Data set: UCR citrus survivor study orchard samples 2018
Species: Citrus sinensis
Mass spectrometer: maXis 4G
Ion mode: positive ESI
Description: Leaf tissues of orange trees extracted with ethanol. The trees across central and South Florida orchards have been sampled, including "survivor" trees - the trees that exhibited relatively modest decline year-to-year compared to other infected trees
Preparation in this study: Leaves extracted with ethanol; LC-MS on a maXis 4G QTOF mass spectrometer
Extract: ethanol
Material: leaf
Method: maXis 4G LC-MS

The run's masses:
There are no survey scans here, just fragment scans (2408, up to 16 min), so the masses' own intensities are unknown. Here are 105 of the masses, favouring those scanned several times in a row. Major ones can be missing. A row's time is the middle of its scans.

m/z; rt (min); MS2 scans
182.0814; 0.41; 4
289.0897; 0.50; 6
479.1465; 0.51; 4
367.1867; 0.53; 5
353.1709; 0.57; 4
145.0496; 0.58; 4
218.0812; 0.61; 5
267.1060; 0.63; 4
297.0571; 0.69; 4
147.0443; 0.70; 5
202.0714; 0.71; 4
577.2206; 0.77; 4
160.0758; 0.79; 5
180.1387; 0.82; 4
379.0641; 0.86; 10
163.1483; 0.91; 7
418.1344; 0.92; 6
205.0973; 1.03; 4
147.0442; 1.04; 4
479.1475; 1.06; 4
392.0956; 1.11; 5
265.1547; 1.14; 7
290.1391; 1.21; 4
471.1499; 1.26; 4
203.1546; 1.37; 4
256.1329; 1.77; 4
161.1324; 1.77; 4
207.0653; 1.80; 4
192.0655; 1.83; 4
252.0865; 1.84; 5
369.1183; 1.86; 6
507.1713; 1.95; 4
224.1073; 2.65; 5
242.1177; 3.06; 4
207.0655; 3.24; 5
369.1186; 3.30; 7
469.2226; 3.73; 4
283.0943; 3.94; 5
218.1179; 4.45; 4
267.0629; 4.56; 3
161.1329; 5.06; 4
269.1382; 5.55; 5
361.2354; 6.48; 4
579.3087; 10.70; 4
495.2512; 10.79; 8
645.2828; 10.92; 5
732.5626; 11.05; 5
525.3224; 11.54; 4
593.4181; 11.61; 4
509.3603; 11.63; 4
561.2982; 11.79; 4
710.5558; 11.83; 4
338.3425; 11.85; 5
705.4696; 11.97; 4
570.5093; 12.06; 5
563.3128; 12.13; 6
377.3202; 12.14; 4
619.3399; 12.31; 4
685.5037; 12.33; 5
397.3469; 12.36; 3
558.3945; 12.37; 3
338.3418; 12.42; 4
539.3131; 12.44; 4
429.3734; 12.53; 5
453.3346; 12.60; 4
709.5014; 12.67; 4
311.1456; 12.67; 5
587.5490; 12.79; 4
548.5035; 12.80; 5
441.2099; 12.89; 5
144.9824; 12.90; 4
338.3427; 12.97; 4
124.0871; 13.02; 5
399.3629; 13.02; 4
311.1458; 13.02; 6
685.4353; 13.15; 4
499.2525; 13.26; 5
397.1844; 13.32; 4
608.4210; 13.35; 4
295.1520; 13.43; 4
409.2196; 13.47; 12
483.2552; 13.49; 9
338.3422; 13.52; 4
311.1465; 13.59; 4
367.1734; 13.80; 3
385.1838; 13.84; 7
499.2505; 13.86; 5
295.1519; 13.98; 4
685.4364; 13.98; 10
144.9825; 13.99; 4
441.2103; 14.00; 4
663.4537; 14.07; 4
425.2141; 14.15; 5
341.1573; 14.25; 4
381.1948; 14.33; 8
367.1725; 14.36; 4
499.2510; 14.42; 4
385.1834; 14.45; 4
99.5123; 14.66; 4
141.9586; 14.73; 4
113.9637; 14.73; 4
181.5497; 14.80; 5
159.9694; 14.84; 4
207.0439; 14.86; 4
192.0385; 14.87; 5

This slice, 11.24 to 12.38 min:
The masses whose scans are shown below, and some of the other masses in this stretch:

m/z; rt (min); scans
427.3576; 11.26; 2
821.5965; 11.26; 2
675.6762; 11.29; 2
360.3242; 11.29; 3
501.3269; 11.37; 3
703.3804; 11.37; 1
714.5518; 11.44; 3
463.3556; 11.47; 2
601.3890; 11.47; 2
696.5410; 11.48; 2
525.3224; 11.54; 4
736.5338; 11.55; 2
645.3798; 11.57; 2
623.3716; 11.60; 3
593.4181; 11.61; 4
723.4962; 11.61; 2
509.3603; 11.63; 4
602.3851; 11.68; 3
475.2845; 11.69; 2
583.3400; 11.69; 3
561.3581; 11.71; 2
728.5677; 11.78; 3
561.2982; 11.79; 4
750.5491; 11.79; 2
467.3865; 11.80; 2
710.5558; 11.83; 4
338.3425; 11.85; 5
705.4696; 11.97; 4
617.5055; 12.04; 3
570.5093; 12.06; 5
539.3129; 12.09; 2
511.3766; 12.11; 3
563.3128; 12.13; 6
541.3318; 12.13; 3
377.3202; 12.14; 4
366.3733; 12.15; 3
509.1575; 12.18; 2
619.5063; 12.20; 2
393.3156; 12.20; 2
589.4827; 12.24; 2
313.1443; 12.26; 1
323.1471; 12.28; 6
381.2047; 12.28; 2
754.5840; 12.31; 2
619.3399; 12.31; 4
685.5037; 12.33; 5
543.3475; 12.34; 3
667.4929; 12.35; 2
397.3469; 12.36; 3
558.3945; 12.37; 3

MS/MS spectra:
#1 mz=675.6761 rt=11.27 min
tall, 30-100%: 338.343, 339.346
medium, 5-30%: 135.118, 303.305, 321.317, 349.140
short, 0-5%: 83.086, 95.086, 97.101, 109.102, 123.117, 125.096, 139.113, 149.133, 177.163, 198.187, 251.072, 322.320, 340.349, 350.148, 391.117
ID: Ion formula C44H87N2O2+; adduct and structure open. (p = 0.99). Likely class: Fatty Acyls.
Peak formulas, by exact mass:
109.102: C8H13+
303.305: C22H39+
338.343: C22H44NO+

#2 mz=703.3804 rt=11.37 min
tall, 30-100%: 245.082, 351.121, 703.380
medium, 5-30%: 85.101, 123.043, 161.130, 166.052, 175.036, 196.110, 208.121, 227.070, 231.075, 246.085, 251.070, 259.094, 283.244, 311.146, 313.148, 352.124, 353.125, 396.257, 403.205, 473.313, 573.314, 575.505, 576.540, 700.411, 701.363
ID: Low-mass fragments fit 85.101 C6H13+.

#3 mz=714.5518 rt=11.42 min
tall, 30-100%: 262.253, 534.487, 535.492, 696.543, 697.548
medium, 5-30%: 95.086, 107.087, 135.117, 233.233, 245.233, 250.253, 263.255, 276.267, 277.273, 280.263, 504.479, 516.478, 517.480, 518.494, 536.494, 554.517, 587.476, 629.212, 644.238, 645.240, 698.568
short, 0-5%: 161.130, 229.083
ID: A weak lead: HexCer 34:2;O3, C40H75NO9, [M+H]+. (p = 0.59).
Peak formulas, by exact mass:
95.086: C7H11+
135.117: C10H15+
250.253: C17H32N+
262.253: C18H32N+
280.263: C18H34NO+
504.479: C33H62NO2+
516.478: C34H62NO2+
518.494: C34H64NO2+
534.487: C34H64NO3+
554.517: C34H68NO4+
696.543: C40H74NO8+ (loss of H2O)
697.548: C40H75NO8+•

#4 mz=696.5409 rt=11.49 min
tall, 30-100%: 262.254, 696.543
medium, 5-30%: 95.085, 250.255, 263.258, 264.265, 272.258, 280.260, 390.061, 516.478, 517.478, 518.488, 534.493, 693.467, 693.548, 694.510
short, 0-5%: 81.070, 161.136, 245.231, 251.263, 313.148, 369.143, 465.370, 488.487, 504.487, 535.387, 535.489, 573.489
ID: Comes out with scan 3, and together they fit one molecule, C40H75NO9, as [M+H]+ there and [M+H-H2O]+ here. That would make the ion C40H74NO8+.
Peak formulas, by exact mass:
95.085: C7H11+
262.254: C18H32N+
272.258: C16H34NO2+
516.478: C34H62NO2+
517.478: C38H61+
535.489: C38H63O+
696.543: precursor

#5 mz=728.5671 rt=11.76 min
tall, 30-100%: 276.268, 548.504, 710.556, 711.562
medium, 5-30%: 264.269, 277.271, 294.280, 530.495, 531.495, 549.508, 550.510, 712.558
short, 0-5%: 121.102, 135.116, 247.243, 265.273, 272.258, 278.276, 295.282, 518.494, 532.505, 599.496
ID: [M+H]+ of HexCer 35:2;O3, C41H77NO9. (p = 0.97).
Peak formulas, by exact mass:
264.269: C18H34N+
276.268: C19H34N+
294.280: C19H36NO+
518.494: C34H64NO2+
530.495: C35H64NO2+
548.504: C35H66NO3+
710.556: C41H76NO8+ (loss of H2O)
711.562: C41H77NO8+•

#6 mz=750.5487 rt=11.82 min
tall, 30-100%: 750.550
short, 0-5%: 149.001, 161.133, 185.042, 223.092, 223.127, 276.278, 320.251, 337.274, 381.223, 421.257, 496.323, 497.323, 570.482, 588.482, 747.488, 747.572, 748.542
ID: Comes out with scan 5, and the two masses fit one molecule, C41H77NO9, as [M+H]+ there and [M+Na]+ here. [M+Na]+ of HexCer 35:2;O3, C41H77NO9. This ion alone may not settle the call. (p = 0.91).
Peak formulas, by exact mass:
161.133: C12H17+
185.042: C6H10NaO5+
320.251: C24H32+•
337.274: C21H37O3+
421.257: C22H38NaO6+
496.323: C25H47NNaO7+
588.482: C33H66NO7+
750.550: precursor

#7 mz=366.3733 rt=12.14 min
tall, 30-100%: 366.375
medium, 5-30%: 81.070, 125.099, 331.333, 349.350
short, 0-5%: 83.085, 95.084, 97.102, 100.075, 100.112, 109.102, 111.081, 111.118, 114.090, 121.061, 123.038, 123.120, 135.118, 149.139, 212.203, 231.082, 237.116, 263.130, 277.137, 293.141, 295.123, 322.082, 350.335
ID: Ion formula C24H48NO+; adduct and structure open.

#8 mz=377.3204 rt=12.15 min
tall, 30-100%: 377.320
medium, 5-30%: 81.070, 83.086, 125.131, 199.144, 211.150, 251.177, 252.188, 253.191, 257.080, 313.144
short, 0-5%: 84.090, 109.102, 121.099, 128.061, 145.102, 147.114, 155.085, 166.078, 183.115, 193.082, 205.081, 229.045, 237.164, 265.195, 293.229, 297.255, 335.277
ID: Tentative composition C28H41+. This scan alone may not settle the call.

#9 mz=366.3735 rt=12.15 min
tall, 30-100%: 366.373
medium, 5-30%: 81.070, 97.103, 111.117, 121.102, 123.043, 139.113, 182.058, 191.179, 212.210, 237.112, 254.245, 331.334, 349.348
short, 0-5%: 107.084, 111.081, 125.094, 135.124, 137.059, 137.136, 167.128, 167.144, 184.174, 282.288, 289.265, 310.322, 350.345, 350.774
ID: Tentative composition C24H48NO+.

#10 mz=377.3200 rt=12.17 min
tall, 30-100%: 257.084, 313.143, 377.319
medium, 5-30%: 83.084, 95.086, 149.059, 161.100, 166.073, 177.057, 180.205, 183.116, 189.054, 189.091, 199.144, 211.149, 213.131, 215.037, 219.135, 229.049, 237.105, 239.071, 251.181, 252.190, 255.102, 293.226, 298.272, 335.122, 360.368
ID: Ion C28H41+, likely [M+H-2H2O]+ of C28H44O2; structure open. Much of the strong signal is not assigned to this ion.

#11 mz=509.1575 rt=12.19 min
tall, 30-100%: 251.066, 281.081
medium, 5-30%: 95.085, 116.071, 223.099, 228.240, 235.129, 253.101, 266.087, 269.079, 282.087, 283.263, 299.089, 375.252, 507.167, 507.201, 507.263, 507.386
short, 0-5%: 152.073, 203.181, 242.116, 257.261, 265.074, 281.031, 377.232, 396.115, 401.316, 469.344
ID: Low-mass fragments fit 116.071 C5H10NO2+, 95.085 C7H11+.

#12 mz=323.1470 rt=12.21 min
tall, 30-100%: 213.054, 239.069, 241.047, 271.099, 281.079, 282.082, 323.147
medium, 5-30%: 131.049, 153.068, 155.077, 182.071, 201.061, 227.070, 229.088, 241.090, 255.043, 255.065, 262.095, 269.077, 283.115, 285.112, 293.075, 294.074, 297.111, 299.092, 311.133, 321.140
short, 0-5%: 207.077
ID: Tentative composition C15H24NaO6+. This spectrum alone may not be enough to confirm it. Much of the strong signal is not assigned to this ion.

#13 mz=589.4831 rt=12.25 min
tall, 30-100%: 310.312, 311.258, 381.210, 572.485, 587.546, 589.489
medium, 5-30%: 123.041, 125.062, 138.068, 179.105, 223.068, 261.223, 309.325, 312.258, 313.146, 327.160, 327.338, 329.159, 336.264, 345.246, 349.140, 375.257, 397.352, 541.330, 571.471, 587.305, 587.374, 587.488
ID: Mass differences fit H2O to 571.471.

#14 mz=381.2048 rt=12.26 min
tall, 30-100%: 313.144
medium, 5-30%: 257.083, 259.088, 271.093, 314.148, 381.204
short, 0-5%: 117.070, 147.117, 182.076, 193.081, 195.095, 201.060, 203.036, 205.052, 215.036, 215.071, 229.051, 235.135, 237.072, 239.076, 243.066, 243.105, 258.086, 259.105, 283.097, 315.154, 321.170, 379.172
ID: Tentative composition C22H30NaO4+. This scan alone may not settle the call.

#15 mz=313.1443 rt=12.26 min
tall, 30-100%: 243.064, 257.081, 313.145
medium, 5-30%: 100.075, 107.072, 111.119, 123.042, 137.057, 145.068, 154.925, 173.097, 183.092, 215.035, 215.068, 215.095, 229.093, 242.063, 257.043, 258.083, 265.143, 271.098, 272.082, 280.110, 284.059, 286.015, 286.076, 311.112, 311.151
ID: Ion C19H21O4+, likely [M+H]+ of C19H20O4; structure open.

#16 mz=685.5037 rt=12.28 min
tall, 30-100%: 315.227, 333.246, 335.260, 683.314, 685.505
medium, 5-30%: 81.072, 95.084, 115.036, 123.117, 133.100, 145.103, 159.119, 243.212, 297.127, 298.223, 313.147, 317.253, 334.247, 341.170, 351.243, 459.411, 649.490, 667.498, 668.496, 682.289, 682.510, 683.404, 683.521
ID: Tentative composition C42H69O7+. This scan alone may not settle the call.

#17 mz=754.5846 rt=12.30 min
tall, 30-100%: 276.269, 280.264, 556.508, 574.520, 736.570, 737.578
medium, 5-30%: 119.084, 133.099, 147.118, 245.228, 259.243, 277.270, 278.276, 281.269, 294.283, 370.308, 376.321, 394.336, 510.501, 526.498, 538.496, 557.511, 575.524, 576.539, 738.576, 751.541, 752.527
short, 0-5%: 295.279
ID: A weak lead: HexCer 37:3;O3, C43H79NO9, [M+H]+. This scan alone may not settle the call. (p = 0.67).
Peak formulas, by exact mass:
276.269: C19H34N+
280.264: C18H34NO+
376.321: C24H42NO2+
526.498: C36H64NO+
556.508: C37H66NO2+
557.511: C34H69O5+
574.520: C37H68NO3+
736.570: C43H78NO8+ (loss of H2O)
737.578: C43H79NO8+•

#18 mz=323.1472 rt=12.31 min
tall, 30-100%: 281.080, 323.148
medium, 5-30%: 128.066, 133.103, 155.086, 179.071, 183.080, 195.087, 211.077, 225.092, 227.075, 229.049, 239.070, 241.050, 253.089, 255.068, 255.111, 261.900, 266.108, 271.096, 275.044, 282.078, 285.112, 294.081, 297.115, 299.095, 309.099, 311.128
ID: Low-mass fragments fit 155.086 C12H11+.

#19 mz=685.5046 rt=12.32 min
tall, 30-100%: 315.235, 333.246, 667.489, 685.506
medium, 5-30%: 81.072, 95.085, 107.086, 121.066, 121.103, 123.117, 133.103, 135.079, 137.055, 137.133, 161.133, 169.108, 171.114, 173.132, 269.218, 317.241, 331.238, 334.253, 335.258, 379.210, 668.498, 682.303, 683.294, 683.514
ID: Tentative composition C42H69O7+. This scan alone may not settle the call.

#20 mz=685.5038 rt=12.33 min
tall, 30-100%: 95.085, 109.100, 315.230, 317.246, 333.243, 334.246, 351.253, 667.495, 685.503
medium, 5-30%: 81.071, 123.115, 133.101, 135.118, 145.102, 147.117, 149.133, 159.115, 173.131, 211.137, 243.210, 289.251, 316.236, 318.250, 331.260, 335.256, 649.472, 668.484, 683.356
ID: Tentative composition C42H69O7+. (p = 0.55).
Peak formulas, by exact mass:
81.071: C6H9+
95.085: C7H11+
109.100: C8H13+
133.101: C10H13+
135.118: C10H15+
145.102: C11H13+
147.117: C11H15+
149.133: C11H17+
173.131: C13H17+
243.210: C18H27+
315.230: C21H31O2+
317.246: C21H33O2+
333.243: C21H33O3+
351.253: C21H35O4+
667.495: C42H67O6+ (loss of H2O)
685.503: precursor

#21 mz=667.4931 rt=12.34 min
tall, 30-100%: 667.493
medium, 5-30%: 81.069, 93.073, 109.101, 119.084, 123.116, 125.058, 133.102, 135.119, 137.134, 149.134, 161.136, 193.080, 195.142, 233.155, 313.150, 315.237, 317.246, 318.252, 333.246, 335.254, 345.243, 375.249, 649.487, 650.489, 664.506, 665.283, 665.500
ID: Tentative composition C42H67O6+. This scan alone may not settle the call.

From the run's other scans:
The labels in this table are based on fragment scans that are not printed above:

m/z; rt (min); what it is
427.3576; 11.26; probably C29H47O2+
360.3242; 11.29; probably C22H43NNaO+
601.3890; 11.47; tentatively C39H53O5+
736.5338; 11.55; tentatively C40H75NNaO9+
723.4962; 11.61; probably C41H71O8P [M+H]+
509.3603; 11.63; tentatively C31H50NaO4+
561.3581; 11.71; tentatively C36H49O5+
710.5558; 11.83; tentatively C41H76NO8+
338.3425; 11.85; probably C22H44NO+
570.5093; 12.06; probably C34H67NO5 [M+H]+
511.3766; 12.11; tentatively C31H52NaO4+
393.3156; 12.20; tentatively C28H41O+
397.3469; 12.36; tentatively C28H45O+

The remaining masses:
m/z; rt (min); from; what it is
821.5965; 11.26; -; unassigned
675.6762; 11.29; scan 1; C44H87N2O2+
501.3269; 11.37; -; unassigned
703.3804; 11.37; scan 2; unassigned
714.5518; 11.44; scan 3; tentatively HexCer 34:2;O3, C40H75NO9 [M+H]+
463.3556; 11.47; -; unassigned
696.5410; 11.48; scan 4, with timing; probably [M+H-H2O]+ of the molecule that gives 714.5518 (tentatively HexCer 34:2;O3)
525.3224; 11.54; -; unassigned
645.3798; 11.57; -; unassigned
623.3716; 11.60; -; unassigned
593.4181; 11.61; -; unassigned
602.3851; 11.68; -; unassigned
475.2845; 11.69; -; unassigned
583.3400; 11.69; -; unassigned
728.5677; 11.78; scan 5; HexCer 35:2;O3, C41H77NO9 [M+H]+
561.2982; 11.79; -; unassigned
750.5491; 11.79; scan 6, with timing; probably [M+Na]+ of the molecule that gives 728.5677 (HexCer 35:2;O3)
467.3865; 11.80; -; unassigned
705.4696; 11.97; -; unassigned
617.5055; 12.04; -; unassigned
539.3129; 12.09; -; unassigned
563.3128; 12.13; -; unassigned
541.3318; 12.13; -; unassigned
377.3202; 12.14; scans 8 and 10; probably C28H44O2 [M+H-2H2O]+ (the spectrum may be mixed)
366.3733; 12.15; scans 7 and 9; probably C24H48NO+
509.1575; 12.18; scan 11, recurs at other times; unassigned (perhaps background, or a peak's tail)
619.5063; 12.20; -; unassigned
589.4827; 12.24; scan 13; unassigned
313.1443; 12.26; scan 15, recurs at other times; probably C19H20O4 [M+H]+ (perhaps background, or a peak's tail)
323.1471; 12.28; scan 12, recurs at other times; tentatively C15H24NaO6+ (the spectrum may be mixed) (perhaps background, or a peak's tail)
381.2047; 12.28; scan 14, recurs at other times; tentatively C22H30NaO4+ (perhaps background, or a peak's tail)
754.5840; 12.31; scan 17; tentatively HexCer 37:3;O3, C43H79NO9 [M+H]+
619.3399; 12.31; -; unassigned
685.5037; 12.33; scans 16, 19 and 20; tentatively C42H69O7+
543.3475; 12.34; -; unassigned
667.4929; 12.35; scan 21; tentatively C42H67O6+
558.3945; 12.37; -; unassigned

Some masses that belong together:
- At 11.44 min, 2 masses probably come from one molecule, tentatively HexCer 34:2;O3 (C40H75NO9): 714.5518 [M+H]+ and 696.5410 [M+H-H2O]+.
- At 11.78 min, 2 masses probably come from one molecule, HexCer 35:2;O3 (C41H77NO9): 728.5677 [M+H]+ and 750.5491 [M+Na]+.